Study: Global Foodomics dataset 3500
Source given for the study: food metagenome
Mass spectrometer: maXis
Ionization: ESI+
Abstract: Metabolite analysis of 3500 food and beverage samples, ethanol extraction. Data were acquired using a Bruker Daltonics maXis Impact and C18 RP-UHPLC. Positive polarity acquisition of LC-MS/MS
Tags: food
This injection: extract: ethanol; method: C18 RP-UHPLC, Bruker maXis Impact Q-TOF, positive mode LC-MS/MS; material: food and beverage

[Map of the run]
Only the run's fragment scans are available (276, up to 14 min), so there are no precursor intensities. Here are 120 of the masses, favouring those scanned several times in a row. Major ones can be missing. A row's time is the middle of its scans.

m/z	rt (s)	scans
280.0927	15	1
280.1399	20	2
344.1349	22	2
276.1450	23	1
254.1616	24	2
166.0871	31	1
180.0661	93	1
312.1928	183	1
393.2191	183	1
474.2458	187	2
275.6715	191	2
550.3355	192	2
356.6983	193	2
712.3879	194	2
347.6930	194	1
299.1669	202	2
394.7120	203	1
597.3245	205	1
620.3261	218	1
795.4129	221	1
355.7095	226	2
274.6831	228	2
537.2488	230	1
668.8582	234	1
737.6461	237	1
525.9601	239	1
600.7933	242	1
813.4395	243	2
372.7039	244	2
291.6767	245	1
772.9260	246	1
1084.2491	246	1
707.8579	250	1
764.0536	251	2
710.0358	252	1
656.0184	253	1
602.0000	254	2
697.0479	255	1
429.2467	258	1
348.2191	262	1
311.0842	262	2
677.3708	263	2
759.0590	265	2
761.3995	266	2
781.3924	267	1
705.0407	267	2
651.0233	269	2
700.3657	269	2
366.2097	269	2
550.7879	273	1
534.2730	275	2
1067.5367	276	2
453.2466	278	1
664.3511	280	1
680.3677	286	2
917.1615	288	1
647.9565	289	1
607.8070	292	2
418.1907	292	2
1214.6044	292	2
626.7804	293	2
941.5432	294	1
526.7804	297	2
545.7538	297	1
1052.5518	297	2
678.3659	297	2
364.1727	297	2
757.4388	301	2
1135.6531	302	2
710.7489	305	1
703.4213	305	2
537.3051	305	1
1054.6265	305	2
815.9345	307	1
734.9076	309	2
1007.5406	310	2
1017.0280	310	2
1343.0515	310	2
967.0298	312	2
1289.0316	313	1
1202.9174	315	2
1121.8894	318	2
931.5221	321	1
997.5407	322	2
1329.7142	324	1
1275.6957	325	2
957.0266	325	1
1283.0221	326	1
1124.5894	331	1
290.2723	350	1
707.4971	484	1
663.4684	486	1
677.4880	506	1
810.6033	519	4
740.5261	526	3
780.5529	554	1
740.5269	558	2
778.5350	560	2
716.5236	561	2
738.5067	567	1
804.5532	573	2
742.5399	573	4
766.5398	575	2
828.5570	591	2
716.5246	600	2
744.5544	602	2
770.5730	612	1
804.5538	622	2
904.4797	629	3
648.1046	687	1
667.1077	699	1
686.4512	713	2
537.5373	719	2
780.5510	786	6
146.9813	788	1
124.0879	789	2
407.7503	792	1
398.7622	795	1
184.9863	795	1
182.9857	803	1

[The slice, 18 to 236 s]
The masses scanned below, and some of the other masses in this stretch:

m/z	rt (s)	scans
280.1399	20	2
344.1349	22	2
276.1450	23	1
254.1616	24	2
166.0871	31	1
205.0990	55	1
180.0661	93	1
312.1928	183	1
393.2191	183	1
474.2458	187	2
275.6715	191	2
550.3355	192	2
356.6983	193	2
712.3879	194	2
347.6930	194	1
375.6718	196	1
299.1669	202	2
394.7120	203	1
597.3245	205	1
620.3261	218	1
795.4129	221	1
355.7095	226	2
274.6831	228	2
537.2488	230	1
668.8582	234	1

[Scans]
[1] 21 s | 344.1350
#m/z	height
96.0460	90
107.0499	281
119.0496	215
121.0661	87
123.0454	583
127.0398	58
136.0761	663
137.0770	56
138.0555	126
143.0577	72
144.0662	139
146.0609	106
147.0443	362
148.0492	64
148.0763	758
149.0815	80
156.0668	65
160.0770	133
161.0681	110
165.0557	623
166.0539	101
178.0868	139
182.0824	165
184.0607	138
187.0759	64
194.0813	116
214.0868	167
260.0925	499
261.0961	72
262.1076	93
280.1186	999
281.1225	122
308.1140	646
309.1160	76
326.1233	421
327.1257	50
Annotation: [M+H]+ of C15H21NO8; probably N-Fructosyl tyrosine, O=C(O)C(Cc1ccc(O)cc1)NCC1(O)OC(CO)C(O)C1O or a near isomer.
Peaks: 107.0499 C7H7O+ | 119.0496 C8H7O+ | 127.0398 C6H7O3+ | 136.0761 C8H10NO+ | 138.0555 C7H8NO2+ | 144.0662 C6H10NO3+ | 146.0609 C9H8NO+ | 147.0443 C9H7O2+ | 148.0763 C9H10NO+ | 178.0868 C10H12NO2+ | 184.0607 C8H10NO4+ | 187.0759 C12H11O2+ | 194.0813 C10H12NO3+ | 214.0868 C13H12NO2+ | 260.0925 C14H14NO4+ | 262.1076 C14H16NO4+ | 280.1186 C14H18NO5+ | 308.1140 C15H18NO6+ | 326.1233 C15H20NO7+
Structure candidates for C15H21NO8 [M+H]+, most likely first: 0.16 N-(1-deoxy-fructopyranos-1-yl)-tyrosine betaine, O=C(O)C(Cc1ccc(O)cc1)NCC1(O)OCC(O)C(O)C1O | 0.16 N-Fructosyl tyrosine, O=C(O)C(Cc1ccc(O)cc1)NCC1(O)OC(CO)C(O)C1O | 0.04 O=C(O)C(Cc1ccc(O)cc1)NCC(=O)C(O)C(O)C(O)CO | 0.64 none of these

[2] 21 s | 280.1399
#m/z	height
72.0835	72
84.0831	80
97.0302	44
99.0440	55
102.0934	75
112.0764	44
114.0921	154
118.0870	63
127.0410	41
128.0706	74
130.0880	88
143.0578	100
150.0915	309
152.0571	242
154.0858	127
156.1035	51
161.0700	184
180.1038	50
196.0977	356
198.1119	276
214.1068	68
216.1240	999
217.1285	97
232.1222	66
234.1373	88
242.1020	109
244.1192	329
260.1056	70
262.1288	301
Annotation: Ion C11H22NO7+, likely [M+H]+ of C11H21NO7; structure open.
Peaks: 99.0440 C5H7O2+ | 112.0764 C6H10NO+ | 114.0921 C6H12NO+ | 118.0870 C5H12NO2+ | 128.0706 C6H10NO2+ | 150.0915 C9H12NO+ | 154.0858 C8H12NO2+ | 196.0977 C10H14NO3+ | 198.1119 C10H16NO3+ | 214.1068 C10H16NO4+ | 216.1240 C10H18NO4+ | 244.1192 C11H18NO5+ | 262.1288 C11H20NO6+
Structure candidates for C11H21NO7 [M+H]+, most likely first: 0.22 CC(C)C(NCC(=O)C(O)C(O)C(O)CO)C(=O)O | 0.20 N-(1-Deoxy-1-fructosyl)valine, CC(C)C(NCC1(O)OC(CO)C(O)C1O)C(=O)O | 0.19 N-(1-deoxy-fructopyranos-1-yl)-valine betaine, CC(C)C(NCC1(O)OCC(O)C(O)C1O)C(=O)O | 0.08 CC(C)C(NC(C=O)C(O)C(O)C(O)CO)C(=O)O | 0.31 none of these

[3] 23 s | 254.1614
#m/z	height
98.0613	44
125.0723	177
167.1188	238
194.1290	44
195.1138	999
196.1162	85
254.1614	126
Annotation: [M+H]+ of C11H19N5O2; a weak lead is Verpacamide A, NC(N)=NCCCC1NC(=O)C2CCCN2C1=O or something close to it.
Peaks: 167.1188 C9H15N2O+ | 194.1290 C10H16N3O+ | 195.1138 C10H15N2O2+ | 254.1614 C11H20N5O2+ precursor

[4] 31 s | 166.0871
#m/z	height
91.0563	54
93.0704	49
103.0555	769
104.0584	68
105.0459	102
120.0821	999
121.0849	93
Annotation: Best ion formula, uncertain: C9H12NO2+. A better scan would help confirm this.

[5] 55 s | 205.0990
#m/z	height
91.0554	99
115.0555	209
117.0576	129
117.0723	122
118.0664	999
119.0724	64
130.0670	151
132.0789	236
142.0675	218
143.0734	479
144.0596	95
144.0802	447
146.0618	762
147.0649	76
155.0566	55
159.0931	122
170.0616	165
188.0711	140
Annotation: Ion C11H13N2O2+, likely [M+H]+ of C11H12N2O2; structure open.

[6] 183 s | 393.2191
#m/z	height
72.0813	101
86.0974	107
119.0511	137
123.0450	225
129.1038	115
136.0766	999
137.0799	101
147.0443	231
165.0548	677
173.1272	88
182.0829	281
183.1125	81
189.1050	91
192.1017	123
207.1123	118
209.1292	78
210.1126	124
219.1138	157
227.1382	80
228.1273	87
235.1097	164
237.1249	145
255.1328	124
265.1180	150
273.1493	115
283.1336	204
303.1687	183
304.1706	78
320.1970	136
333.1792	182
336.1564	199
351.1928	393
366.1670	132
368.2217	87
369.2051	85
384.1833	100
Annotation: Fragments with one fitting formula: 136.0766 C8H10NO+, 123.0450 C7H7O2+, 72.0813 C4H10N+. Often a marker: 136.0766 (tyrosine immonium); isomers are possible. Formula: undetermined. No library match.

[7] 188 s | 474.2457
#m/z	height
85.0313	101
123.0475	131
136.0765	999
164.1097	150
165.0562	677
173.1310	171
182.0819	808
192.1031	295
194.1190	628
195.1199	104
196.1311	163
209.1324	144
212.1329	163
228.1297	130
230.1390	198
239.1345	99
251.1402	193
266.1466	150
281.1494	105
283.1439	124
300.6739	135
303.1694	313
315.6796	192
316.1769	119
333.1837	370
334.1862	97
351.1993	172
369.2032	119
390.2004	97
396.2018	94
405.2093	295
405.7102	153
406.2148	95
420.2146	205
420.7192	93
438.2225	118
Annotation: Precursor loses 2 H2O to 438.2225, 3 H2O to 420.2146. Fragments with one fitting formula: 136.0765 C8H10NO+. Often a marker: 136.0765 (tyrosine immonium); isomers are possible. Formula: undetermined. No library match.

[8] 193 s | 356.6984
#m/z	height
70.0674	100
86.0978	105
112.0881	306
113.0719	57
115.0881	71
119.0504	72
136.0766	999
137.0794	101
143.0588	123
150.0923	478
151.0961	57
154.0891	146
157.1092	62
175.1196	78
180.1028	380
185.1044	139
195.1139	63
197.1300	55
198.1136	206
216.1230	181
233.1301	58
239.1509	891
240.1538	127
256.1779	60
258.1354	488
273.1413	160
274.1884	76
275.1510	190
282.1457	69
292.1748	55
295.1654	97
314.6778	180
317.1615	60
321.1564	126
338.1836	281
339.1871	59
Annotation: Fragments with one fitting formula: 136.0766 C8H10NO+, 113.0719 C5H9N2O+. Often a marker: 136.0766 (tyrosine immonium); isomers are possible. Formula: undetermined. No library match.

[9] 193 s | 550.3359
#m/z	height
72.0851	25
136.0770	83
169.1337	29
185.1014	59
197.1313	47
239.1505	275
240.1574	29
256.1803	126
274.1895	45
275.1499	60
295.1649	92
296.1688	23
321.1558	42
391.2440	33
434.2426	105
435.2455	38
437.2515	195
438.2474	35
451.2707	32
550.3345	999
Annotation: Ion C26H44N7O6+, likely [M+H]+ of C26H43N7O6; structure open. Class: Polypeptides.
Peaks: 169.1337 C9H17N2O+ | 197.1313 C15H17+ | 239.1505 C11H19N4O2+ | 240.1574 C9H18N7O+ | 256.1803 C16H22N3+ | 321.1558 C15H21N4O4+ | 391.2440 C19H31N6O3+ | 437.2515 C20H33N6O5+ | 451.2707 C24H33N7O2+• | 550.3345 C26H44N7O6+ precursor
Structure candidates for C26H43N7O6 [M+H]+, most likely first: 0.25 CC(C)CC(NC(=O)C(Cc1ccc(O)cc1)NC(=O)C(CCCN=C(N)N)NC(=O)C(N)C(C)C)C(=O)O | 0.09 CCC(C)C(NC(=O)C(Cc1ccc(O)cc1)NC(=O)C(CCCNC(=N)N)NC(=O)C(N)C(C)C)C(=O)O (in silico) | 0.66 none of these

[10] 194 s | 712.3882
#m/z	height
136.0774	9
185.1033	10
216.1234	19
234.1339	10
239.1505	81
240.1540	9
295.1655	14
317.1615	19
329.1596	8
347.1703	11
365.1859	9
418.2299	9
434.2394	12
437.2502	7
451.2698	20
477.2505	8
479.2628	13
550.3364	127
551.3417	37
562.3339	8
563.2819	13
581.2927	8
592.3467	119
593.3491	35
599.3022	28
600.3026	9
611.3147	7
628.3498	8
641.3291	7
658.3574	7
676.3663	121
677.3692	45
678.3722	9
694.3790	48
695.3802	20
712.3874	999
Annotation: Ion C41H51FN5O5+; neutral C41H50FN5O5, RDBE 19; structure open.
Peaks: 136.0774 C5H11FNO2+ | 329.1596 C17H21N4O3+ | 434.2394 C21H32N5O5+ | 437.2502 C28H34FO3+ | 641.3291 C41H42FN4O2+ | 658.3574 C41H45FN5O2+ | 676.3663 C41H47FN5O3+ | 694.3790 C41H49FN5O4+ | 712.3874 C41H51FN5O5+ precursor

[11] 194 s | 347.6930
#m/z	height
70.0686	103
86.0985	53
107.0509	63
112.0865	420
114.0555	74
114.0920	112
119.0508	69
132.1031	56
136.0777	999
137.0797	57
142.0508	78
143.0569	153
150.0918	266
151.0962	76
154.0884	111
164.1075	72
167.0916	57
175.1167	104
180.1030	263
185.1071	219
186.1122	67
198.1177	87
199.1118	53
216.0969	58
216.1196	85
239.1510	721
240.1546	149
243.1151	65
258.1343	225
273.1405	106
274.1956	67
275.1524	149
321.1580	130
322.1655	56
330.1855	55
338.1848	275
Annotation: Fragments with one fitting formula: 114.0920 C6H12NO+, 114.0555 C5H8NO2+, 112.0865 C5H10N3+. Formula: undetermined. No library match.

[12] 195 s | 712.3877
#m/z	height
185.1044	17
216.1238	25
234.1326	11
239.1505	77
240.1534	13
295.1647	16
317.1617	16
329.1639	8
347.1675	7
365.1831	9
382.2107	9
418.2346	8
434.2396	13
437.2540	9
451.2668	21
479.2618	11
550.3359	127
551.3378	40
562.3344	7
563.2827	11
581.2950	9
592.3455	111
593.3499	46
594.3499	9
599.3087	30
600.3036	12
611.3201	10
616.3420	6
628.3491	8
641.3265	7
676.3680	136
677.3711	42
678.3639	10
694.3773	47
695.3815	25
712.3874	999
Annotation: Precursor loses H2O to 694.3773, 2 H2O to 676.3680, C6H10O5 to 550.3359. Formula candidates: C34H59NNaO13+, score 0.37. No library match.

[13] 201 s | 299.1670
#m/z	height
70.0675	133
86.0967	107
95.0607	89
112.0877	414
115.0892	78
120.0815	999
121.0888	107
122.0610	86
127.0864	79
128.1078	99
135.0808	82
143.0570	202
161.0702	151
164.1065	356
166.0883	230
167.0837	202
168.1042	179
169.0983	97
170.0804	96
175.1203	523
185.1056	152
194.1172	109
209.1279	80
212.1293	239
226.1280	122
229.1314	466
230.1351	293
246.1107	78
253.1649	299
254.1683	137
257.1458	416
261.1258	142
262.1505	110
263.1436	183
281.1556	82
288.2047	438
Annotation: Fragments with one fitting formula: 135.0808 C9H11O+, 95.0607 C5H7N2+, 86.0967 C5H12N+. Formula: undetermined. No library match.

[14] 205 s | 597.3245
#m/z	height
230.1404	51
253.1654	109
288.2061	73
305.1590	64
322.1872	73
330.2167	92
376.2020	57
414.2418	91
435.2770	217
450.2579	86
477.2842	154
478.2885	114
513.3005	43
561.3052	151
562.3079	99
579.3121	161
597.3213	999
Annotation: Precursor loses H2O to 579.3121, 2 H2O to 561.3052. Formula: undetermined. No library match.

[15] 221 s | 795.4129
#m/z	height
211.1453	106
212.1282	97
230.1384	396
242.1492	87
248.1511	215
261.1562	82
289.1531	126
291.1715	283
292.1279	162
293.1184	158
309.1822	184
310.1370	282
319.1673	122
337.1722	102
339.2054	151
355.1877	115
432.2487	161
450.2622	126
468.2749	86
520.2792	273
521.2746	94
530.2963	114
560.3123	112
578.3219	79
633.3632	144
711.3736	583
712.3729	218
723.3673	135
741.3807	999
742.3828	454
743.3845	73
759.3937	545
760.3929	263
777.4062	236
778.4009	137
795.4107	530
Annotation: Precursor loses 2 H2O to 759.3937, 3 H2O to 741.3807. Formula: undetermined. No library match.

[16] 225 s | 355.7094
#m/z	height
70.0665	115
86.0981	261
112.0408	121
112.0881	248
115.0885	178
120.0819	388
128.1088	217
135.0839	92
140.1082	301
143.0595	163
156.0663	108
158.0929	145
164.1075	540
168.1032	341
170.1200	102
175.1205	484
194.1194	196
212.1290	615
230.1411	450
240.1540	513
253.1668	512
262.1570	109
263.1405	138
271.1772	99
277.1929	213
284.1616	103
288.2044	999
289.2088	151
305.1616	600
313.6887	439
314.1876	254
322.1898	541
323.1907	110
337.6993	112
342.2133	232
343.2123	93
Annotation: Precursor loses H2O to 337.6993. Fragments with one fitting formula: 143.0595 C9H7N2+. Formula: undetermined. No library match.

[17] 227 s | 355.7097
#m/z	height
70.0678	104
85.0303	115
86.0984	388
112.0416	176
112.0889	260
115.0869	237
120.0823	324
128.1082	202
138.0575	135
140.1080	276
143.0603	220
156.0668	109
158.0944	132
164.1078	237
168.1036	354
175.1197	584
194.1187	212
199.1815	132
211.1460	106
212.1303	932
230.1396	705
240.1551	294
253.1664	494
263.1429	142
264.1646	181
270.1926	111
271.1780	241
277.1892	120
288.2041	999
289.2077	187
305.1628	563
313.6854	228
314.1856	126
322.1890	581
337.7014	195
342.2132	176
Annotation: Fragments with one fitting formula: 143.0603 C9H7N2+, 115.0869 C5H11N2O+. Formula: undetermined. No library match.

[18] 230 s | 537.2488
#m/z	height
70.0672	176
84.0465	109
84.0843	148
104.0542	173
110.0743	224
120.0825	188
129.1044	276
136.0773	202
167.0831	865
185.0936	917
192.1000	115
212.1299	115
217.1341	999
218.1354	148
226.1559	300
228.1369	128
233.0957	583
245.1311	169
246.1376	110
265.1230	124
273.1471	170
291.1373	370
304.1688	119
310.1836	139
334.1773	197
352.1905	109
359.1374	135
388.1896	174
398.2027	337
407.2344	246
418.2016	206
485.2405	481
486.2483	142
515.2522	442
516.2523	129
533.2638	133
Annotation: Formula: undetermined. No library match.

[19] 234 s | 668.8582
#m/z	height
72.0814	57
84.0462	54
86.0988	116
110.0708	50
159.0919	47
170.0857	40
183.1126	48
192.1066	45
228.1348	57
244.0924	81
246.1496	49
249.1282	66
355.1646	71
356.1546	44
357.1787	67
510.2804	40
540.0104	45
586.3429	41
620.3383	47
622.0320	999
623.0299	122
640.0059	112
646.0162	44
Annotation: Fragments with one fitting formula: 110.0708 C5H8N3+, 72.0814 C4H10N+. Formula: undetermined. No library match.

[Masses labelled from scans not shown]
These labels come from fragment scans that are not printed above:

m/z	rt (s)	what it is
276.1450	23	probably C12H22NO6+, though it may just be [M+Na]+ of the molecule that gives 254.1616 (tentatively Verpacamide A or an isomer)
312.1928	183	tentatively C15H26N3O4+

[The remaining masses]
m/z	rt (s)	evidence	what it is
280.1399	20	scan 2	probably C11H21NO7 [M+H]+
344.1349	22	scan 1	likely N-Fructosyl tyrosine or an isomer, C15H21NO8 [M+H]+
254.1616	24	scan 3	tentatively Verpacamide A or an isomer, C11H19N5O2 [M+H]+
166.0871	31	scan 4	tentatively C9H12NO2+
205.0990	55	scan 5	probably C11H12N2O2 [M+H]+
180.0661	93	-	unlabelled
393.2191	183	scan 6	unlabelled
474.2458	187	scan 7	unlabelled
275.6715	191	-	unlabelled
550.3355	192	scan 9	probably C26H43N7O6 [M+H]+
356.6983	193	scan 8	unlabelled
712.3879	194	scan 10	C41H51FN5O5+
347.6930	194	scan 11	unlabelled
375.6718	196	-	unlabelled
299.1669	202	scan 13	unlabelled
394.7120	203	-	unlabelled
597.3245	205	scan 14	unlabelled
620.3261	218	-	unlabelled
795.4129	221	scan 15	unlabelled
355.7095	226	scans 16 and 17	unlabelled
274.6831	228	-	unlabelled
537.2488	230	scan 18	unlabelled
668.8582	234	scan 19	unlabelled